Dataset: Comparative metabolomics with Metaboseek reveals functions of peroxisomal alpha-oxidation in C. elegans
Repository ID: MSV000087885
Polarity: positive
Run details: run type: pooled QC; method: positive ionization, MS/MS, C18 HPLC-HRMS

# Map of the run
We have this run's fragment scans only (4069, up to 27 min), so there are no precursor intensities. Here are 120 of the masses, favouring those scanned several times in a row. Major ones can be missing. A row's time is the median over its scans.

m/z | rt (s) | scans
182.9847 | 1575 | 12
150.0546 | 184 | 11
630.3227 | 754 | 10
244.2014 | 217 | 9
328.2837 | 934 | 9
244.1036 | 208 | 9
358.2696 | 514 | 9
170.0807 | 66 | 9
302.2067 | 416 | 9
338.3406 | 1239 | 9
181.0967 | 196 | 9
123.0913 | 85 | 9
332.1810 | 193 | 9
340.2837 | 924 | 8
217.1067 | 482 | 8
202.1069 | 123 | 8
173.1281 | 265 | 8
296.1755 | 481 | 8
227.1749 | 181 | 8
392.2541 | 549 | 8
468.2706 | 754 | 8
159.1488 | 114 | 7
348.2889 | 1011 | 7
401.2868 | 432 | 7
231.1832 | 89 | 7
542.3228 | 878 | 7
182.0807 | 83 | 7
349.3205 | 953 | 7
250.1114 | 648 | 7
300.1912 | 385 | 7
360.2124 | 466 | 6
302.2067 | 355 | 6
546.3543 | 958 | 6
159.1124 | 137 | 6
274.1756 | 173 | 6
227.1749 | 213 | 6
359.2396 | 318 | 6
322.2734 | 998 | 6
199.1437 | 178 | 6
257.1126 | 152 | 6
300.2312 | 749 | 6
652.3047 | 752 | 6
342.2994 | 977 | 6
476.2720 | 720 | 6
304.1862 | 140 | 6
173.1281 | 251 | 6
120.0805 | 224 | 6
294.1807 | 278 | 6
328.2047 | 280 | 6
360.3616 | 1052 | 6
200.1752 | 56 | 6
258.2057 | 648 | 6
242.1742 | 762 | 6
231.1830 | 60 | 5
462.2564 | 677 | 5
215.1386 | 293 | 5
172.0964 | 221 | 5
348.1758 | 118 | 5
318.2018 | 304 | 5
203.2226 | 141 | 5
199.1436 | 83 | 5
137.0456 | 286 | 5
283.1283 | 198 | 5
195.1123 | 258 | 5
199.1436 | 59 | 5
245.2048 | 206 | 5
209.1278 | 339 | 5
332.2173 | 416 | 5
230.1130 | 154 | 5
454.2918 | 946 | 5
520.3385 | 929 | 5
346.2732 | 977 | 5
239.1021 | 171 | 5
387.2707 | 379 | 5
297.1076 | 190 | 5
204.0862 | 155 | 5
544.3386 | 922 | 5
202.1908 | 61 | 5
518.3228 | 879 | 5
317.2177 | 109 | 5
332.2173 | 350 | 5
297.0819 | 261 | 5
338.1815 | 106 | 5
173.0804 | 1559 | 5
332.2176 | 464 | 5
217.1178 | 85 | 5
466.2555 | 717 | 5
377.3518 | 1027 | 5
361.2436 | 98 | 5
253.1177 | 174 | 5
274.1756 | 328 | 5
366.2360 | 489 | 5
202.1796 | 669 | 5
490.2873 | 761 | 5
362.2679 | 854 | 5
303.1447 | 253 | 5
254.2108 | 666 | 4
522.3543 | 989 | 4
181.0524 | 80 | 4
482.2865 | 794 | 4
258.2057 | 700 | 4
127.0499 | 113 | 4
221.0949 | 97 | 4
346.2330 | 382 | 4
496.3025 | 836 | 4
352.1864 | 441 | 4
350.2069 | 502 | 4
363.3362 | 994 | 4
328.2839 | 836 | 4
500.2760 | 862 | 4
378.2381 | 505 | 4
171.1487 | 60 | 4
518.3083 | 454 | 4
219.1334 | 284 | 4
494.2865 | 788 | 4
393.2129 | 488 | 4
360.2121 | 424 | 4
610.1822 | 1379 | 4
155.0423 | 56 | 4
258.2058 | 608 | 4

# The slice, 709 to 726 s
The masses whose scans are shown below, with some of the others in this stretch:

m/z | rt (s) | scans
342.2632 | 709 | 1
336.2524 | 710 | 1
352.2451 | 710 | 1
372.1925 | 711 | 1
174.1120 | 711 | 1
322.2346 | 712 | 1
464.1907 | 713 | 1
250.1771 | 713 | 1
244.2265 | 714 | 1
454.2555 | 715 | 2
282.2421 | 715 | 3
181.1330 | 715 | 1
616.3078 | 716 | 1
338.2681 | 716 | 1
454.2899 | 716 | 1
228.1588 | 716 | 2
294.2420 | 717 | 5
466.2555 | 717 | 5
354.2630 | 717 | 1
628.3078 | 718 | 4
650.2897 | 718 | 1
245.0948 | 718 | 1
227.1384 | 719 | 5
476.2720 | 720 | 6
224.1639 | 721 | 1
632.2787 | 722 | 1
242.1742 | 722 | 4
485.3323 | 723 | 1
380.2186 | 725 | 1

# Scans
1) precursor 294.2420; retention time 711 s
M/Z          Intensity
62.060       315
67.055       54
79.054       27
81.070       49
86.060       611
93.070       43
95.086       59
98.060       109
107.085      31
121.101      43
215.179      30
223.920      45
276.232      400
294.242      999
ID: Peaks explained: 276.232 C18H30NO+, 86.060 C4H8NO+, 62.060 C2H8NO+. [M+H]+ of NAE 16:3, C18H31NO2 (rule-based lipid annotation).

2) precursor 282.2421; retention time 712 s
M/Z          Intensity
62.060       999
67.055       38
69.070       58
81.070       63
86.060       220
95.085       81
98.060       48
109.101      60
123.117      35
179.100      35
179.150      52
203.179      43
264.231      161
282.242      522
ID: Level 3: NAE 15:2 | C17H31NO2 | [M+H]+.

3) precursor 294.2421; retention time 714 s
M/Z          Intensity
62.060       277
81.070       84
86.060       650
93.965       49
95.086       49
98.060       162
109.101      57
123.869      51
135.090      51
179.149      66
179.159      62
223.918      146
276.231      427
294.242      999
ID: Peaks explained: 276.231 C18H30NO+, 109.101 C8H13+, 98.060 C5H8NO+, 86.060 C4H8NO+, 81.070 C6H9+, 62.060 C2H8NO+. N-acylethanolamine; NAE 16:3; C18H31NO2; [M+H]+. The chain is known only by its carbons and double bonds.

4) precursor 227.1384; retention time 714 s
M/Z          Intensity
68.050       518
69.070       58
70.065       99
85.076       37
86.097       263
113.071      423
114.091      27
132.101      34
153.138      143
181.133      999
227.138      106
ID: Ion C11H19N2O3+, likely [M+H]+ of C11H18N2O3; structure open. Estimated probability 0.97. Class: Carboxylic acids and derivatives.

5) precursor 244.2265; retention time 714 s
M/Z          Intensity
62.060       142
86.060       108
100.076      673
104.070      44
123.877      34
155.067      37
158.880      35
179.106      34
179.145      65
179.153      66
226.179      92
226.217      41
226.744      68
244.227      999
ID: Fragments: 100.076 C5H10NO+, 62.060 C2H8NO+. Ion C14H30NO2+, likely [M+H]+ of C14H29NO2; structure open. Estimated probability 0.91.

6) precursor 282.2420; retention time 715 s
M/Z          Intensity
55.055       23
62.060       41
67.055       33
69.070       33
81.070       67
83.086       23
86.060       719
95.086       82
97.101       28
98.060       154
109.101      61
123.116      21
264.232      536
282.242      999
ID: Composition C17H32NO2+; not identified further. Estimated probability 1.00.

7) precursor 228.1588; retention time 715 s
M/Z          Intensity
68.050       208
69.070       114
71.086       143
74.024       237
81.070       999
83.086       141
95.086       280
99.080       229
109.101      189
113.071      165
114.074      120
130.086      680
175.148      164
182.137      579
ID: Composition C12H22NO3+; not identified further. Estimated probability 0.98.

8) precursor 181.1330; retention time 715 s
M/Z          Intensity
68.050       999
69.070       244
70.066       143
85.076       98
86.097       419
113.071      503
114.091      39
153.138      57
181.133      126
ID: Composition C10H17N2O+; not identified further. Estimated probability 0.97.

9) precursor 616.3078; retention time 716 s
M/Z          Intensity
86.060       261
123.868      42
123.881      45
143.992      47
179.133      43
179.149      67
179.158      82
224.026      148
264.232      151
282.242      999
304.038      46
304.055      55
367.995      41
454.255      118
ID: Mass differences fit C6H10O5 to 454.255. Fragments with one fitting formula: 86.060 C4H8NO+. Formula: undetermined. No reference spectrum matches.

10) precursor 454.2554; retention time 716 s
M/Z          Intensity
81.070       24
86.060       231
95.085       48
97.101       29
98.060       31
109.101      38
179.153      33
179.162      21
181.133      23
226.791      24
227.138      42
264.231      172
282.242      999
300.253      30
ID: Fragments with one fitting formula: 86.060 C4H8NO+. Formula: undetermined. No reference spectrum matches.

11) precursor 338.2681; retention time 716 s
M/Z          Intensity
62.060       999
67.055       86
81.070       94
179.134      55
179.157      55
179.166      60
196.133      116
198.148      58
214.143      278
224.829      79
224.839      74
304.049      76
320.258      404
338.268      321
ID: Mass differences fit H2O to 320.258. A weak lead: NAE 18:3;O, C20H35NO3, [M+H]+. Estimated probability 0.66.

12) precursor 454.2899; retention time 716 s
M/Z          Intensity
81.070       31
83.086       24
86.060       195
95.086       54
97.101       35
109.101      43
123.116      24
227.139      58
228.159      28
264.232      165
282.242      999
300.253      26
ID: Tentative composition C23H40N3O6+. Estimated probability 0.57.

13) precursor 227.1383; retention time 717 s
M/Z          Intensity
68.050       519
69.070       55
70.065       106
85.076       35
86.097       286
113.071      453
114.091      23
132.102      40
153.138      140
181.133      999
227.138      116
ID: Ion C11H19N2O3+, likely [M+H]+ of C11H18N2O3; structure open. Estimated probability 0.97.

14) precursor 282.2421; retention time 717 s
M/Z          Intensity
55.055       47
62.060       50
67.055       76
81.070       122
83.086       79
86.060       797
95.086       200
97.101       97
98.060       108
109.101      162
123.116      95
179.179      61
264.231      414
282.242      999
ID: Composition C17H32NO2+; not identified further. Estimated probability 1.00.

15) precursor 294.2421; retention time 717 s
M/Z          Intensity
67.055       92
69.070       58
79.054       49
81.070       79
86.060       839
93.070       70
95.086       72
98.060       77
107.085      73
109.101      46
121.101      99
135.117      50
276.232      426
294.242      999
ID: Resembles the [M+H]+ spectrum of FA 14:1 amide of threonine (m/z 328.2482); the precursor differs by -H2O2. (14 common, 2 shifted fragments) That gives C18H31NO2 ([M+H]+). The formula is firmer than the structure.

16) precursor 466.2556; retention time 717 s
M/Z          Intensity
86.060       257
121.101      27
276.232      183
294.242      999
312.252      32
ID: Fragments with one fitting formula: 86.060 C4H8NO+. Ranked ion formulas (unconfirmed): C21H41NO8P+, score 0.39. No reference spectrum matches.

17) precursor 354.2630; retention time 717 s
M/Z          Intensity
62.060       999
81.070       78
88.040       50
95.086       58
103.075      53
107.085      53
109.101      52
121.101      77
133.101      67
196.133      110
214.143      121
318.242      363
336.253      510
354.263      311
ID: Mass differences fit H2O to 336.253, 2 H2O to 318.242. Ion C20H36NO4+, likely [M+H]+ of C20H35NO4; structure open. Estimated probability 0.78.

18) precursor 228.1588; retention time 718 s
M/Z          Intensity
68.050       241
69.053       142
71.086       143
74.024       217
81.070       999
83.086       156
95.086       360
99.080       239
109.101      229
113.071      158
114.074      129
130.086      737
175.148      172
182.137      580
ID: Composition C12H22NO3+; not identified further. Estimated probability 0.98.

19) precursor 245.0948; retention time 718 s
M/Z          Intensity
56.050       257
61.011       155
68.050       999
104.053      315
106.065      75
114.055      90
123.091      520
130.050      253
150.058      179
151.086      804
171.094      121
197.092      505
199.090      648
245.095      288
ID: Ion C10H17N2O3S+, likely [M+H]+ of C10H16N2O3S; structure open. Estimated probability 0.96.
Candidates for C10H16N2O3S [M+H]+, with the chance of each:
- CSCCC(NC(=O)C1CCC=N1)C(=O)O (in silico): 0.18
- not listed: 0.82

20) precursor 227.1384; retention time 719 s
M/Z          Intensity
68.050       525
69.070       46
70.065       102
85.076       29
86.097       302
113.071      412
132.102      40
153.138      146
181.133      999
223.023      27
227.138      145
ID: Fragment formulas: 181.133 C10H17N2O+, 68.050 C4H6N+. Ion C11H19N2O3+, likely [M+H]+ of C11H18N2O3; structure open. Estimated probability 0.97.

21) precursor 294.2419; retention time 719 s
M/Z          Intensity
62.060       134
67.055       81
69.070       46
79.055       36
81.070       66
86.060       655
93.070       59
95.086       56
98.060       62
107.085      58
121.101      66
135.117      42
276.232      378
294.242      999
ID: Peaks explained: 276.232 C18H30NO+, 86.060 C4H8NO+. Composition C18H32NO2+; not identified further. Estimated probability 1.00.

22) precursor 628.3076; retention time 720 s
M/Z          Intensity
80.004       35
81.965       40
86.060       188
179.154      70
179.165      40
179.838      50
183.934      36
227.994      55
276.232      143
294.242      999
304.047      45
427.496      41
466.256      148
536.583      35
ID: Mass differences fit C6H10O5 to 466.256. Fragments with one fitting formula: 86.060 C4H8NO+. Formula: undetermined. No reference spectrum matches.

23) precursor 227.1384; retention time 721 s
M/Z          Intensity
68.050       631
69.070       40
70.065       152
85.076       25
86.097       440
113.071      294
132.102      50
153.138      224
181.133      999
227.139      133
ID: Ion C11H19N2O3+, likely [M+H]+ of C11H18N2O3; structure open. Estimated probability 0.97.

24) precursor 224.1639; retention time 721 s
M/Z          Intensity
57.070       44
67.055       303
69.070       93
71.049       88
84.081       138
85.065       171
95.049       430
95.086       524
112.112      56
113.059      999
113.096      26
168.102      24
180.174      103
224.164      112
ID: Mass differences fit CO2 to 180.174. Assigned product ions: 113.059 C6H9O2+, 95.086 C7H11+, 95.049 C6H7O+, 67.055 C5H7+. Tentative composition C13H22NO2+. Estimated probability 0.76.

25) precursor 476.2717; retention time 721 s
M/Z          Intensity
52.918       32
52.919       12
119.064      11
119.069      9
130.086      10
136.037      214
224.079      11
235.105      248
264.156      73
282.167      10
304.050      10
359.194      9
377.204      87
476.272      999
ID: Ion C23H39N3NaO6+, likely [M+Na]+ of C23H39N3O6; structure open. Estimated probability 0.70.

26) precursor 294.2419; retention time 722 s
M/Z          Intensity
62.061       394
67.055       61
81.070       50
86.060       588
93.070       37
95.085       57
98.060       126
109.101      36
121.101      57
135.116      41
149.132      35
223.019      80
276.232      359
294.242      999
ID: Assigned ions: 86.060 C4H8NO+, 62.061 C2H8NO+. [M+H]+ of NAE 16:3, C18H31NO2 (rule-based lipid annotation). The chain is known only by its carbons and double bonds.

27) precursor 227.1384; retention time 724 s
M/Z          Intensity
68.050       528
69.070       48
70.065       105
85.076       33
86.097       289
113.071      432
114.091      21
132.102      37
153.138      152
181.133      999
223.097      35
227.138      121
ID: Ion C11H19N2O3+, likely [M+H]+ of C11H18N2O3; structure open. Estimated probability 0.97.

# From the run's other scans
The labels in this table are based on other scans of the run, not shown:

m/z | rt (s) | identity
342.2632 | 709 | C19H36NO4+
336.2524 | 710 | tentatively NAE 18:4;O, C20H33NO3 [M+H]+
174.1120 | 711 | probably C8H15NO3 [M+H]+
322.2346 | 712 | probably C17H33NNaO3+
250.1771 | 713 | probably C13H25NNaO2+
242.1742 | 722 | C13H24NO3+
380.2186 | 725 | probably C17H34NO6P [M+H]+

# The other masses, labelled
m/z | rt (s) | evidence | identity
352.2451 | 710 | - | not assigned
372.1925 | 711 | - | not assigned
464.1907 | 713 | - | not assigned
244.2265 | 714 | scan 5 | probably C14H29NO2 [M+H]+
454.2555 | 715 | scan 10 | not assigned
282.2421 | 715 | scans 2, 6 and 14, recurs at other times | NAE 15:2, C17H31NO2 [M+H]+ (perhaps background, or a peak's tail)
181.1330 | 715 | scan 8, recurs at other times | C10H17N2O+ (perhaps background, or a peak's tail)
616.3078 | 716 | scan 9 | not assigned
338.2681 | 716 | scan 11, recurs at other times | tentatively NAE 18:3;O, C20H35NO3 [M+H]+ (perhaps background, or a peak's tail)
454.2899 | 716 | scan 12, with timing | probably [M+H]+ of the molecule that gives 476.2720 (C23H39N3O6)
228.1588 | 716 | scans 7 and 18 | C12H22NO3+
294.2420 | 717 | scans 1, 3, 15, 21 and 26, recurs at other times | NAE 16:3, C18H31NO2 [M+H]+ (perhaps background, or a peak's tail)
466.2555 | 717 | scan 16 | not assigned
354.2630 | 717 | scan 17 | probably C20H35NO4 [M+H]+
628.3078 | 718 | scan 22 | not assigned
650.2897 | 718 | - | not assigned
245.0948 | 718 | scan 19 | probably C10H16N2O3S [M+H]+
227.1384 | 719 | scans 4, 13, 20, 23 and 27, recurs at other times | probably C11H18N2O3 [M+H]+ (perhaps background, or a peak's tail)
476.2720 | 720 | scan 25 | probably C23H39N3O6 [M+Na]+
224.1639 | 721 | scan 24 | tentatively C13H22NO2+
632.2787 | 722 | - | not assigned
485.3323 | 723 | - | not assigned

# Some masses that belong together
- At 720 s, 2 masses probably come from one molecule, C23H39N3O6: 476.2720 [M+Na]+ and 454.2899 [M+H]+.